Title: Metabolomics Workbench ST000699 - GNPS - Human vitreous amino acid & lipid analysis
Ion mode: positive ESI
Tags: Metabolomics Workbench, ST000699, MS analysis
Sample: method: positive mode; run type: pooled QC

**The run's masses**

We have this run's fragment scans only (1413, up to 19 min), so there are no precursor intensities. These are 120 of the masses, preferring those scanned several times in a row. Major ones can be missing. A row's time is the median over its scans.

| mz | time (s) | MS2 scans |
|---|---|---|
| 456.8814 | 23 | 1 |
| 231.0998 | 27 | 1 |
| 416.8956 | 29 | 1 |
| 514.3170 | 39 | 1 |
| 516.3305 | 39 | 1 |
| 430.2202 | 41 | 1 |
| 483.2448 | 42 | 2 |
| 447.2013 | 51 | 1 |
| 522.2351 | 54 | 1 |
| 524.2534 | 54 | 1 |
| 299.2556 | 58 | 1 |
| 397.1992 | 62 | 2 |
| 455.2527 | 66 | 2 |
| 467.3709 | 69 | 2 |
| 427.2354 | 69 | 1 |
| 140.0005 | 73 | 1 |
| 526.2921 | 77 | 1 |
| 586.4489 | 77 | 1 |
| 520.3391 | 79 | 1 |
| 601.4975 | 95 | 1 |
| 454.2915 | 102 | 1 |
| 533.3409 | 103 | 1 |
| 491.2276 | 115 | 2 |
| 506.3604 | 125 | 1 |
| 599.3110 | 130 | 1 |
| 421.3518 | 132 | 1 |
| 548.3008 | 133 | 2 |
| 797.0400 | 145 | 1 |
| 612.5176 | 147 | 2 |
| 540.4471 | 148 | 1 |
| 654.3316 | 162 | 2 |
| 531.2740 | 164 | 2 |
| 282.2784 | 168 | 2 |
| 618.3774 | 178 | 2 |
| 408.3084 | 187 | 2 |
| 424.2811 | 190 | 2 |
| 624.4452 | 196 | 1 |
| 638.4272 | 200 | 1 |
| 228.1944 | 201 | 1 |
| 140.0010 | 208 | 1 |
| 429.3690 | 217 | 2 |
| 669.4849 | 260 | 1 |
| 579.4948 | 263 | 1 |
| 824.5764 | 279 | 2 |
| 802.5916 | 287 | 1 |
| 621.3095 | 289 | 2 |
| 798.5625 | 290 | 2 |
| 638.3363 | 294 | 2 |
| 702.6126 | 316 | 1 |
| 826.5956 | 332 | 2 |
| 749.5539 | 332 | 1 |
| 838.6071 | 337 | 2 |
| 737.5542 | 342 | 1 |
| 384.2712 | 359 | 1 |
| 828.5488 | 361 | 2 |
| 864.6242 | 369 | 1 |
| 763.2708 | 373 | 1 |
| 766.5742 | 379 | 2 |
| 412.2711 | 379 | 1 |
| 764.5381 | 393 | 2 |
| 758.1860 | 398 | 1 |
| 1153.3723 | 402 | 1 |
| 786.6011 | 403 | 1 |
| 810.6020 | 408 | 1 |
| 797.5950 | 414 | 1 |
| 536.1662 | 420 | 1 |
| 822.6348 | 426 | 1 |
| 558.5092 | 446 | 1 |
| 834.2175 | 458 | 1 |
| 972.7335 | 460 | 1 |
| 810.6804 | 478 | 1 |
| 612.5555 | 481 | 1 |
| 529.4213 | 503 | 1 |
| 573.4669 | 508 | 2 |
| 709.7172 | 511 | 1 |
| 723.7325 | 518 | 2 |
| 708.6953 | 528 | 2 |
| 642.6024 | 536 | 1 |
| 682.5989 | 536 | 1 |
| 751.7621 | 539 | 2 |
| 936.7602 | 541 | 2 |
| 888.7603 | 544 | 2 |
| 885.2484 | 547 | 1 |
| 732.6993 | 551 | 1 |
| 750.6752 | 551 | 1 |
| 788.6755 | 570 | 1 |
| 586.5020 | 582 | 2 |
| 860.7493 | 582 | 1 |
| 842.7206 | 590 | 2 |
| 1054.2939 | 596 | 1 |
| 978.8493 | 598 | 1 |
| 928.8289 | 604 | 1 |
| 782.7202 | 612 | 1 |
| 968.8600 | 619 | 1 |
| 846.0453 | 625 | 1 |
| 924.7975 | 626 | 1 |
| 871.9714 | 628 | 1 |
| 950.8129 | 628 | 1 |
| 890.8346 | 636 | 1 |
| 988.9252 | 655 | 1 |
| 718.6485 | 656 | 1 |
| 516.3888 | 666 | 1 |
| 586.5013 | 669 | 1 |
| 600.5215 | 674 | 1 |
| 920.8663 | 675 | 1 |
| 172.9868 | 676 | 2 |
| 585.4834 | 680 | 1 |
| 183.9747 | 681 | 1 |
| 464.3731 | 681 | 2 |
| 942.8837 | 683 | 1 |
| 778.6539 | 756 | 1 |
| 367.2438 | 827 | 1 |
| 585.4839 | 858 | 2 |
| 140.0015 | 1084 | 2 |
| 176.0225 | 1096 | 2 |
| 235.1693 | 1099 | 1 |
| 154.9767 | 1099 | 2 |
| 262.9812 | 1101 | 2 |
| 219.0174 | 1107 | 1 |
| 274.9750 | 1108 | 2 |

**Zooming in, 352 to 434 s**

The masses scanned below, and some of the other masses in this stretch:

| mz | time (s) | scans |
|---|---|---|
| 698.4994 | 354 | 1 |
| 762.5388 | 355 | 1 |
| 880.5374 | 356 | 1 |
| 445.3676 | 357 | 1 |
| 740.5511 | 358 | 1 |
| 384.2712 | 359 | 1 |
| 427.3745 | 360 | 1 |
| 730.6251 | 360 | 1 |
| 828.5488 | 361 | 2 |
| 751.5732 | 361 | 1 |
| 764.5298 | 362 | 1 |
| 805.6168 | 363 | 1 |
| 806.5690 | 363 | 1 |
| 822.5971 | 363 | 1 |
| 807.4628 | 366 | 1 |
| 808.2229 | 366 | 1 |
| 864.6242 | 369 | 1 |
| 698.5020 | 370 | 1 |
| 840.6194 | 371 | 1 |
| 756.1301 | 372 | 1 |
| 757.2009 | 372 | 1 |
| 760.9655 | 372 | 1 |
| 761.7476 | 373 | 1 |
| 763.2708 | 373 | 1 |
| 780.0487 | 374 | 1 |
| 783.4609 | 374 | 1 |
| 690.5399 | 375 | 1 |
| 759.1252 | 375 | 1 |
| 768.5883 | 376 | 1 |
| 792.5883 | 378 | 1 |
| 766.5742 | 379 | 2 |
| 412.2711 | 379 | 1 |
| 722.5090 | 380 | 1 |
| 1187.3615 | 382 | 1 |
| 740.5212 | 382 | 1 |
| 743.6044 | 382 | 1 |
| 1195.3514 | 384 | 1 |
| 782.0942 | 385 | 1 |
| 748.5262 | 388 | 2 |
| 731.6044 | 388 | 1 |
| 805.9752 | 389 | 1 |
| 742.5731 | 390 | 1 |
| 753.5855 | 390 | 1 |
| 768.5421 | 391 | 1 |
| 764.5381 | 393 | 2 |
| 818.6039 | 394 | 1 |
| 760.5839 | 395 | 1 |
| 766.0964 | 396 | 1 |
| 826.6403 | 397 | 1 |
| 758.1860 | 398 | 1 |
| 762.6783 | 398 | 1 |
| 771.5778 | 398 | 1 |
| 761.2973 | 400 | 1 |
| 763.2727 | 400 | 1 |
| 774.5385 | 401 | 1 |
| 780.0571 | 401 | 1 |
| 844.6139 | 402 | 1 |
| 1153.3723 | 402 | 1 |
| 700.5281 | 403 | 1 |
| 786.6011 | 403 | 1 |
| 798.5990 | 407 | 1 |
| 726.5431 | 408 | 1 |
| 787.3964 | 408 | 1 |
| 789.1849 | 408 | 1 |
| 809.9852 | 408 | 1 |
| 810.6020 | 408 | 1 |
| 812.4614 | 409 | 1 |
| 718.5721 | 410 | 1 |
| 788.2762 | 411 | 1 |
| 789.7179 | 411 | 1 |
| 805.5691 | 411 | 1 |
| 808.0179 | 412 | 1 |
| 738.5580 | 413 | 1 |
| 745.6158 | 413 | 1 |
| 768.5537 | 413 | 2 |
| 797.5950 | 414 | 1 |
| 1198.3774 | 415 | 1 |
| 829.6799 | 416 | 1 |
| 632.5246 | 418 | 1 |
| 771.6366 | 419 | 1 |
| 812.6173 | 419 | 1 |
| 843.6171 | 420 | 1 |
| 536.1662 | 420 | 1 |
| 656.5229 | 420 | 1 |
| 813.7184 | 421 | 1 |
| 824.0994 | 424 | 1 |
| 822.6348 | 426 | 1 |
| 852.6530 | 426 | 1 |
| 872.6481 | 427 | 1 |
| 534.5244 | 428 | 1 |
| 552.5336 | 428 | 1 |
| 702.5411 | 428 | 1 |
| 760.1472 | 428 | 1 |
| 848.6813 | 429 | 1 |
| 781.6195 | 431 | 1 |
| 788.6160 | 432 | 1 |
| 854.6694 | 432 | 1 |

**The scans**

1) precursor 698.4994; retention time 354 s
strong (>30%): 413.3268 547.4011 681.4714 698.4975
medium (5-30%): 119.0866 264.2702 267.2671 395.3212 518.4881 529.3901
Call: Ion formula probably C42H68NO7+. Confidence 0.64.
Ranked candidates for C42H64O7 [M+NH4]+: 0.23 CCCCCCCCCCCCCCCCCC(=O)OCC(O)C1OC(c2ccc(C)c(C)c2)OC2COC(c3ccc(C)c(C)c3)OC21; 0.77 other
Peak assignments: 698.4975 = C42H68NO7+ (precursor); 681.4714 = C42H65O7+; 547.4011 = C33H55O6+; 529.3901 = C33H53O5+; 518.4881 = C38H62+•; 413.3268 = C24H45O5+; 267.2671 = C18H35O+; 264.2702 = C18H34N+; 119.0866 = C9H11+

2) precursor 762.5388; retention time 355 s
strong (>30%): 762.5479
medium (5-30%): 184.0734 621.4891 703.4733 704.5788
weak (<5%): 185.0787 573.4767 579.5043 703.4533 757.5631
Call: Ion formula probably C42H78NNaO7P+. Another ion of the same compound would help confirm this. Confidence 0.87.
Peak assignments: 762.5479 = C42H78NNaO7P+ (precursor); 703.4733 = C39H69NaO7P+

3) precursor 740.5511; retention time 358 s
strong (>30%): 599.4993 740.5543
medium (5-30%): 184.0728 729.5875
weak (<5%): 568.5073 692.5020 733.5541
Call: Composition C42H79NO7P+; not identified further. Confidence 0.91.
Peak assignments: 740.5543 = C42H79NO7P+ (precursor); 692.5020 = C40H71NO6P+; 184.0728 = C5H15NO4P+

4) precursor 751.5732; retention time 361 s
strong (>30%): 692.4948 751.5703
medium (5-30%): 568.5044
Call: Likely the lipid SM 36:2;O2 (C41H81N2O6P, [M+Na]+). Confidence 0.89.
Peak assignments: 751.5703 = C41H81N2NaO6P+ (precursor); 692.4948 = C38H72NNaO6P+

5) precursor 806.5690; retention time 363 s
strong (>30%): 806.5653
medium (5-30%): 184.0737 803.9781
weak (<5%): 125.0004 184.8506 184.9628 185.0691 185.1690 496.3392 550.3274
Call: [M+H]+ of PC 38:6, C46H80NO8P (rule-based lipid annotation).
Peak assignments: 806.5653 = C46H81NO8P+ (precursor); 550.3274 = C30H49NO6P+; 184.0737 = C5H15NO4P+; 125.0004 = C2H6O4P+

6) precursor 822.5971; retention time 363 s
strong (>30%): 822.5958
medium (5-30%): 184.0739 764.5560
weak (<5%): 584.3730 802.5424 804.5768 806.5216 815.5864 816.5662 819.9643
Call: Formula only (level 4): ion C47H85NO8P+; adduct uncertain.
Peak assignments: 822.5958 = C47H85NO8P+ (precursor); 764.5560 = C44H79NO7P+; 184.0739 = C5H15NO4P+

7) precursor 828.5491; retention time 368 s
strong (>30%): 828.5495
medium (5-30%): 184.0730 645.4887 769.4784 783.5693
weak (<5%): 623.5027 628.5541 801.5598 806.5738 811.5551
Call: Elutes with scan 5, and together they fit one molecule, C46H80NO8P, as [M+H]+ there and [M+Na]+ here. That would make the ion C46H80NNaO8P+.
Peak assignments: 828.5495 = C46H80NNaO8P+ (precursor); 811.5551 = C46H79NNaO7P+•; 769.4784 = C43H71NaO8P+

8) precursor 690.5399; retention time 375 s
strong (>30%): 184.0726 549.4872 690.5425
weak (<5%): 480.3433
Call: [M+H]+ of PC O-30:1, C38H76NO7P (rule-based lipid annotation).
Peak assignments: 690.5425 = C38H77NO7P+ (precursor); 549.4872 = C35H65O4+; 184.0726 = C5H15NO4P+

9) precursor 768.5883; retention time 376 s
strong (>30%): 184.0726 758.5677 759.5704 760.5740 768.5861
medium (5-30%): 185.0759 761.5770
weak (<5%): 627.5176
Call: Level 3: PC O-36:4 | C44H82NO7P | [M+H]+. Sum composition; the individual chains are not resolved.
Peak assignments: 768.5861 = C44H83NO7P+ (precursor); 184.0726 = C5H15NO4P+

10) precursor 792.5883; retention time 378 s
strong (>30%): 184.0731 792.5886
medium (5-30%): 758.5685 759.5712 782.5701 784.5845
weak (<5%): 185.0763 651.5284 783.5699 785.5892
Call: Lipid: PC O-38:6 (C46H82NO7P, [M+H]+). Only the total of carbons and double bonds is known.
Peak assignments: 792.5886 = C46H83NO7P+ (precursor); 184.0731 = C5H15NO4P+

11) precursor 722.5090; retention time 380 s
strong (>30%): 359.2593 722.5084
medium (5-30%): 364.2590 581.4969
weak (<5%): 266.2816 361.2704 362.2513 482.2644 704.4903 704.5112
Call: C41H73NO7P+; most likely C41H72NO7P as [M+H]+. No structure assigned. Confidence 0.97.
Peak assignments: 722.5084 = C41H73NO7P+ (precursor); 581.4969 = C39H65O3+; 482.2644 = C25H41NO6P+; 364.2590 = C18H39NO4P+; 359.2593 = C23H35O3+

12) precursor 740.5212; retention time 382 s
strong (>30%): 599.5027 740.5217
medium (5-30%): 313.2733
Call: Composition C41H75NO8P+; not identified further. Confidence 0.95.
Peak assignments: 740.5217 = C41H75NO8P+ (precursor); 599.5027 = C39H67O4+; 313.2733 = C19H37O3+

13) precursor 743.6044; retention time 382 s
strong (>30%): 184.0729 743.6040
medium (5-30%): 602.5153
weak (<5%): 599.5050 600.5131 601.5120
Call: Level 3: SM 37:2;O2 | C42H83N2O6P | [M+H]+.
Peak assignments: 743.6040 = C42H84N2O6P+ (precursor); 600.5131 = C35H71NO4P+; 184.0729 = C5H15NO4P+

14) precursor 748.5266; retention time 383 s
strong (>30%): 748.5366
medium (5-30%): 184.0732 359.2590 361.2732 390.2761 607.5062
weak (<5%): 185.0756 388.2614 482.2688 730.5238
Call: Composition C43H75NO7P+; not identified further. Confidence 1.00.
Peak assignments: 748.5366 = C43H75NO7P+ (precursor); 482.2688 = C25H41NO6P+; 390.2761 = C20H41NO4P+; 361.2732 = C23H37O3+; 359.2590 = C23H35O3+; 184.0732 = C5H15NO4P+

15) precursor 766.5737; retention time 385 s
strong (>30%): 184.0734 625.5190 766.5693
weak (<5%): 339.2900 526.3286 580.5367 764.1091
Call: ether phosphatidylcholine; PC O-36:5; C44H80NO7P; [M+H]+. Only the total of carbons and double bonds is known.
Peak assignments: 766.5693 = C44H81NO7P+ (precursor); 526.3286 = C28H49NO6P+; 339.2900 = C21H39O3+; 184.0734 = C5H15NO4P+

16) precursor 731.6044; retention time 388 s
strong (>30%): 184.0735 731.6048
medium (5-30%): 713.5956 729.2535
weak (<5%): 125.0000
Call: [M+H]+ of SM 36:1;O2, C41H83N2O6P (rule-based lipid annotation). Only the total of carbons and double bonds is known.
Peak assignments: 731.6048 = C41H84N2O6P+ (precursor); 713.5956 = C41H82N2O5P+; 184.0735 = C5H15NO4P+; 125.0000 = C2H6O4P+

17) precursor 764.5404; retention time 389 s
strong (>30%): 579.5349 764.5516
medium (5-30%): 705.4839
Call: Lipid: PS 34:0 (C40H78NO10P, [M+H]+). Only the total of carbons and double bonds is known.
Peak assignments: 764.5516 = C40H79NO10P+ (precursor); 579.5349 = C37H71O4+

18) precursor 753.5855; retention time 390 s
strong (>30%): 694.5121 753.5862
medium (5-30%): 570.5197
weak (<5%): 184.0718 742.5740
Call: Elutes with scan 16, and together they fit one molecule, C41H83N2O6P, as [M+H]+ there and [M+Na]+ here. Lipid SM 36:1;O2 (C41H83N2O6P, [M+Na]+); chains and positions are not fixed. Confidence 0.95.
Peak assignments: 753.5862 = C41H83N2NaO6P+ (precursor); 694.5121 = C38H74NNaO6P+

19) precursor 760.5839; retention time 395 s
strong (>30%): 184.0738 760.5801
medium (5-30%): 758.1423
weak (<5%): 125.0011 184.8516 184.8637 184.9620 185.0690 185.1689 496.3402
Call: Lipid: PC 34:1 (C42H82NO8P, [M+H]+).
Peak assignments: 760.5801 = C42H83NO8P+ (precursor); 496.3402 = C24H51NO7P+; 185.0690 = C8H11NO4+•; 184.0738 = C5H15NO4P+; 125.0011 = C2H6O4P+

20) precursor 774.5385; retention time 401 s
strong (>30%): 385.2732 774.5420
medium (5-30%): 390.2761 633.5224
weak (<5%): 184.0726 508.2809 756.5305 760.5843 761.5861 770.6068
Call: Composition C45H77NO7P+; not identified further. Confidence 1.00. Likely class: Glycerophospholipids.
Peak assignments: 774.5420 = C45H77NO7P+ (precursor); 508.2809 = C27H43NO6P+; 390.2761 = C20H41NO4P+; 184.0726 = C5H15NO4P+

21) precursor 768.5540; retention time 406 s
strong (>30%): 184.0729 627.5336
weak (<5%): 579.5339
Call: Composition C43H79NO8P+; not identified further. Confidence 0.95. Likely class: Glycerophospholipids.
Peak assignments: 627.5336 = C41H71O4+; 184.0729 = C5H15NO4P+

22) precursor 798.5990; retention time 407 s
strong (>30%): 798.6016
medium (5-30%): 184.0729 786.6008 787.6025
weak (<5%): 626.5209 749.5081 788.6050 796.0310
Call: Composition C45H85NO8P+; not identified further. Confidence 0.97. Likely class: Glycerophospholipids.
Peak assignments: 798.6016 = C45H85NO8P+ (precursor); 184.0729 = C5H15NO4P+

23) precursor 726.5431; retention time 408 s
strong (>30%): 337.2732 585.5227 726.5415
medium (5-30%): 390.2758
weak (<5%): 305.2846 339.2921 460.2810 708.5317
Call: Lipid PE O-36:4 (C41H76NO7P, [M+H]+); chains and positions are not fixed. Confidence 0.99.
Peak assignments: 726.5415 = C41H77NO7P+ (precursor); 585.5227 = C39H69O3+; 460.2810 = C23H43NO6P+; 390.2758 = C20H41NO4P+; 337.2732 = C21H37O3+

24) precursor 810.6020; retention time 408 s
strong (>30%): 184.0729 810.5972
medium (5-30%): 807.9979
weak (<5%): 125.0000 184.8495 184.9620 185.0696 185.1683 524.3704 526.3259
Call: Fragments are those of a phosphatidylcholine. Mass fits PC 38:4, C46H84NO8P, as [M+H]+. Only the total of carbons and double bonds is known.
Peak assignments: 810.5972 = C46H85NO8P+ (precursor); 526.3259 = C28H49NO6P+; 524.3704 = C26H55NO7P+; 184.0729 = C5H15NO4P+; 125.0000 = C2H6O4P+

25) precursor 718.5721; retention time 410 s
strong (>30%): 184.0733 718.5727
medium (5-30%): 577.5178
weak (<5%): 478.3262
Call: ether phosphatidylcholine; PC O-32:1; C40H80NO7P; [M+H]+. Only the total of carbons and double bonds is known.
Peak assignments: 718.5727 = C40H81NO7P+ (precursor); 577.5178 = C37H69O4+; 184.0733 = C5H15NO4P+

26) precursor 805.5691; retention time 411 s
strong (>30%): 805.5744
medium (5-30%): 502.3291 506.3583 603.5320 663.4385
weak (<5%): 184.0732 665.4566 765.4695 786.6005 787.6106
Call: Ion formula probably C42H82N2O10P+. Confidence 0.62.
Peak assignments: 805.5744 = C42H82N2O10P+ (precursor); 663.4385 = C33H64N2O9P+; 506.3583 = C26H53NO6P+; 502.3291 = C26H49NO6P+; 184.0732 = C5H15NO4P+

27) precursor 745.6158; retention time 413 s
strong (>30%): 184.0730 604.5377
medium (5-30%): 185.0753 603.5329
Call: Composition C42H86N2O6P+; not identified further.

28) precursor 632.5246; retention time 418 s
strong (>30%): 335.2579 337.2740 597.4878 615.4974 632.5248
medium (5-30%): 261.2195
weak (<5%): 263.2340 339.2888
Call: C39H70NO5+; most likely C39H66O5 as [M+NH4]+. No structure assigned. Confidence 0.99. Likely class: Glycerolipids.
Peak assignments: 632.5248 = C39H70NO5+ (precursor); 615.4974 = C39H67O5+; 597.4878 = C39H65O4+; 337.2740 = C21H37O3+; 335.2579 = C21H35O3+

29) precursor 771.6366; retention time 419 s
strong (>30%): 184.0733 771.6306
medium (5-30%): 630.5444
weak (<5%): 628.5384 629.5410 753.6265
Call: Fragments are those of a sphingomyelin. Mass fits SM 39:2;O2, C44H87N2O6P, as [M+H]+. Sum composition; the individual chains are not resolved.
Peak assignments: 771.6306 = C44H88N2O6P+ (precursor); 184.0733 = C5H15NO4P+

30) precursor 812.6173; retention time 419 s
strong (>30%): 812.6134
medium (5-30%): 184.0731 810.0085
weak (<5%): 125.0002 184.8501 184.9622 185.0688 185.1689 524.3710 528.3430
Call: PC 38:3, C46H86NO8P, [M+H]+; phosphatidylcholine by its class-specific fragments. Sum composition; the individual chains are not resolved.
Peak assignments: 812.6134 = C46H87NO8P+ (precursor); 528.3430 = C28H51NO6P+; 524.3710 = C26H55NO7P+; 184.0731 = C5H15NO4P+; 125.0002 = C2H6O4P+

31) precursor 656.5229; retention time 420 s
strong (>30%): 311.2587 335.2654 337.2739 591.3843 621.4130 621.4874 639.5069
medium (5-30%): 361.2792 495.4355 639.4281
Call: Composition C41H70NO5+; not identified further. Confidence 0.93.
Peak assignments: 621.4874 = C41H65O4+; 337.2739 = C21H37O3+; 311.2587 = C19H35O3+

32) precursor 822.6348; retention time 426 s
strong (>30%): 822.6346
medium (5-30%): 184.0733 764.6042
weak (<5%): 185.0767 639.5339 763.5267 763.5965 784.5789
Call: Level 3: PC O-40:5 | C48H88NO7P | [M+H]+. Only the total of carbons and double bonds is known.
Peak assignments: 822.6346 = C48H89NO7P+ (precursor); 764.6042 = C46H85O6P+•; 763.5965 = C46H84O6P+; 184.0733 = C5H15NO4P+

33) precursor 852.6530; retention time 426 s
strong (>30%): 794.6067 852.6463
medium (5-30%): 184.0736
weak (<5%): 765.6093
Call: Ion formula probably C49H91NO8P+. A better scan would help confirm this. Confidence 0.72.
Peak assignments: 852.6463 = C49H91NO8P+ (precursor); 794.6067 = C46H85NO7P+; 184.0736 = C5H15NO4P+

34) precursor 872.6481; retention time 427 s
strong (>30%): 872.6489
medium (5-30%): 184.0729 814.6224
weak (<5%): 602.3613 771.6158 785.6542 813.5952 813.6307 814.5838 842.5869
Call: ether phosphatidylcholine; PC O-44:8; C52H90NO7P; [M+H]+.
Peak assignments: 872.6489 = C52H91NO7P+ (precursor); 814.6224 = C50H87O6P+•; 602.3613 = C34H53NO6P+; 184.0729 = C5H15NO4P+

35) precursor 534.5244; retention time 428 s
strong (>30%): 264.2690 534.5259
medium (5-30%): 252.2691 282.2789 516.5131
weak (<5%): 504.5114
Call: Composition C35H68NO2+; not identified further. Confidence 1.00. Likely class: Sphingolipids.
Peak assignments: 534.5259 = C35H68NO2+ (precursor); 516.5131 = C35H66NO+; 282.2789 = C18H36NO+; 264.2690 = C18H34N+; 252.2691 = C17H34N+

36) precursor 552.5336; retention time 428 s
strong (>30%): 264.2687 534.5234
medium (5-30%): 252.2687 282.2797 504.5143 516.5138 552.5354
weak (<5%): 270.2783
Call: The fragments point to ceramide: Cer 18:1;O2/17:0, C35H69NO3, [M+H]+.
Peak assignments: 552.5354 = C35H70NO3+ (precursor); 534.5234 = C35H68NO2+; 516.5138 = C35H66NO+; 504.5143 = C34H66NO+; 282.2797 = C18H36NO+; 264.2687 = C18H34N+; 252.2687 = C17H34N+

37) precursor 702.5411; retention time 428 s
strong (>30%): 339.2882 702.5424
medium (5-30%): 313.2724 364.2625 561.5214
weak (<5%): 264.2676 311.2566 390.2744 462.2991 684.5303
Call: C39H77NO7P+; most likely C39H76NO7P as [M+H]+. No structure assigned. Confidence 1.00.
Peak assignments: 702.5424 = C39H77NO7P+ (precursor); 561.5214 = C37H69O3+; 462.2991 = C23H45NO6P+; 390.2744 = C20H41NO4P+; 339.2882 = C21H39O3+; 313.2724 = C19H37O3+; 311.2566 = C19H35O3+; 264.2676 = C18H34N+

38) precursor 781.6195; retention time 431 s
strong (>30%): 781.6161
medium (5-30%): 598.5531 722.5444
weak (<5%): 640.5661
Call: C43H87N2NaO6P+; most likely C43H87N2O6P as [M+Na]+. No structure assigned. Confidence 0.90.
Peak assignments: 781.6161 = C43H87N2NaO6P+ (precursor); 722.5444 = C40H78NNaO6P+

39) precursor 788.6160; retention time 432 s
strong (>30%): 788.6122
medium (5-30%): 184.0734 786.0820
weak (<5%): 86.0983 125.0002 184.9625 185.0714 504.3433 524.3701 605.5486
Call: Fragments are those of a phosphatidylcholine. Mass fits PC 36:1, C44H86NO8P, as [M+H]+.
Peak assignments: 788.6122 = C44H87NO8P+ (precursor); 524.3701 = C26H55NO7P+; 184.0734 = C5H15NO4P+; 125.0002 = C2H6O4P+

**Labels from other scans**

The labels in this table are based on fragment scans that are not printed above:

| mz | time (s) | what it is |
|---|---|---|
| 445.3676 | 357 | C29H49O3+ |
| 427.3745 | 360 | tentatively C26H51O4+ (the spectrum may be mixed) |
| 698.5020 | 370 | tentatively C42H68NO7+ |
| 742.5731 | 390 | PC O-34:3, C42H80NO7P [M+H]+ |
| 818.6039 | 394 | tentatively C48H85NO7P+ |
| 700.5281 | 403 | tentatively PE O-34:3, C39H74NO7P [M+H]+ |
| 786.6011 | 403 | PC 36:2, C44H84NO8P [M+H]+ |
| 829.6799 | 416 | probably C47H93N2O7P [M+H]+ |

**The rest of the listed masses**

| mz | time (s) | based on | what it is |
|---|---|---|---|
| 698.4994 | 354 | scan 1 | tentatively C42H68NO7+ |
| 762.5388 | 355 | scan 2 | tentatively C42H78NNaO7P+ |
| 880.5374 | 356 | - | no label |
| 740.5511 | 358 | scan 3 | C42H79NO7P+ |
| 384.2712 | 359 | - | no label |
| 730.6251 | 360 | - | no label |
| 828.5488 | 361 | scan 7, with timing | probably [M+Na]+ of the molecule that gives 806.5690 (PC 38:6) |
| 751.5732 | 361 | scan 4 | likely SM 36:2;O2, C41H81N2O6P [M+Na]+ |
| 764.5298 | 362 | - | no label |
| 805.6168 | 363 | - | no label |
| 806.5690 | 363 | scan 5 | PC 38:6, C46H80NO8P [M+H]+ |
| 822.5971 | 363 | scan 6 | C47H85NO8P+ |
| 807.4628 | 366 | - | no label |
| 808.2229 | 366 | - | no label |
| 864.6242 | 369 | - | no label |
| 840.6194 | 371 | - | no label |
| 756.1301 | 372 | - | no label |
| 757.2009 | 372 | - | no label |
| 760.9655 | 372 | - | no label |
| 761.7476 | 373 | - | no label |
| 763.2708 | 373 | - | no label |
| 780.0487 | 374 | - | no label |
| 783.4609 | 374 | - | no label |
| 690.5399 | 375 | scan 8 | PC O-30:1, C38H76NO7P [M+H]+ |
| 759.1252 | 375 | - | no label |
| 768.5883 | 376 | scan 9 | PC O-36:4, C44H82NO7P [M+H]+ |
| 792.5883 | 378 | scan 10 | PC O-38:6, C46H82NO7P [M+H]+ |
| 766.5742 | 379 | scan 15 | PC O-36:5, C44H80NO7P [M+H]+ |
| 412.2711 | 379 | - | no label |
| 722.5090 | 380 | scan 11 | probably C41H72NO7P [M+H]+ |
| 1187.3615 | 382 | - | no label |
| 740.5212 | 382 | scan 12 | C41H75NO8P+ |
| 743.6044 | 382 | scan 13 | SM 37:2;O2, C42H83N2O6P [M+H]+ |
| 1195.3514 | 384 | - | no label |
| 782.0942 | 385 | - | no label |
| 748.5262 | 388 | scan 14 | C43H75NO7P+ |
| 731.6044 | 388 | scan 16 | SM 36:1;O2, C41H83N2O6P [M+H]+ |
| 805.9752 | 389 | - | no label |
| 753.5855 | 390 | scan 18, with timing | probably [M+Na]+ of the molecule that gives 731.6044 (SM 36:1;O2) |
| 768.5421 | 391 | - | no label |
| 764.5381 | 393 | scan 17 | PS 34:0, C40H78NO10P [M+H]+ |
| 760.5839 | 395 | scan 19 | PC 34:1, C42H82NO8P [M+H]+ |
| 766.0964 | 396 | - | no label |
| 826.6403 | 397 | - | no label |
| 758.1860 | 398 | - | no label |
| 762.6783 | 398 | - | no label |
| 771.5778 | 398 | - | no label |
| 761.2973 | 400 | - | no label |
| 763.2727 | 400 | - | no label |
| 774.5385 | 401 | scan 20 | C45H77NO7P+ |
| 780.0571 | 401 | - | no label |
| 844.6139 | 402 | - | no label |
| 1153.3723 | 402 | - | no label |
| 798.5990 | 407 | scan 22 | C45H85NO8P+ |
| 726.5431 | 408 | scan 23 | PE O-36:4, C41H76NO7P [M+H]+ |
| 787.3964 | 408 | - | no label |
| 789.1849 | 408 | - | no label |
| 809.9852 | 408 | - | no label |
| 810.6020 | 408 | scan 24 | PC 38:4, C46H84NO8P [M+H]+ |
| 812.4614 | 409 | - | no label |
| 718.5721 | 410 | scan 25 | PC O-32:1, C40H80NO7P [M+H]+ |
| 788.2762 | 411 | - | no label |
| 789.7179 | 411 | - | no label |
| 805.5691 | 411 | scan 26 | tentatively C42H82N2O10P+ |
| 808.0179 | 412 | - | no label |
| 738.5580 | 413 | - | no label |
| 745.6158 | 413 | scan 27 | probably C42H86N2O6P+ |
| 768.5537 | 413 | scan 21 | C43H79NO8P+ |
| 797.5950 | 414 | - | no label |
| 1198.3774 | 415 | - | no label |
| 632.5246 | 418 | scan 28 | probably C39H66O5 [M+NH4]+ |
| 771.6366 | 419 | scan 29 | SM 39:2;O2, C44H87N2O6P [M+H]+ |
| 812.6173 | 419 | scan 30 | PC 38:3, C46H86NO8P [M+H]+ |
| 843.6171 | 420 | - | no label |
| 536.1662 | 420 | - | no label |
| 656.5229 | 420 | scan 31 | C41H70NO5+ |
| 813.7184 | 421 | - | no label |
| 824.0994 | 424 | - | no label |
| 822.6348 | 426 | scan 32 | PC O-40:5, C48H88NO7P [M+H]+ |
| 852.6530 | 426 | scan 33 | tentatively C49H91NO8P+ |
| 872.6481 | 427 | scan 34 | PC O-44:8, C52H90NO7P [M+H]+ |
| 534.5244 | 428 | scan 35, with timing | probably [M+H-H2O]+ of the molecule that gives 552.5336 (Cer 18:1;O2/17:0) |
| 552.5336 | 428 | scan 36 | Cer 18:1;O2/17:0, C35H69NO3 [M+H]+ |
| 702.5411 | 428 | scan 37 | probably C39H76NO7P [M+H]+ |
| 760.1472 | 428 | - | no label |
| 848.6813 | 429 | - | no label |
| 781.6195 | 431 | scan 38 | probably C43H87N2O6P [M+Na]+ |
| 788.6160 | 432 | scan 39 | PC 36:1, C44H86NO8P [M+H]+ |
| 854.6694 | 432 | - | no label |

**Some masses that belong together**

- At 363 s, 2 masses probably come from one molecule, PC 38:6 (C46H80NO8P): 806.5690 [M+H]+ and 828.5488 [M+Na]+.
- At 388 s, 2 masses probably come from one molecule, SM 36:1;O2 (C41H83N2O6P): 731.6044 [M+H]+ and 753.5855 [M+Na]+.
- At 428 s, 2 masses probably come from one molecule, Cer 18:1;O2/17:0 (C35H69NO3): 552.5336 [M+H]+ and 534.5244 [M+H-H2O]+.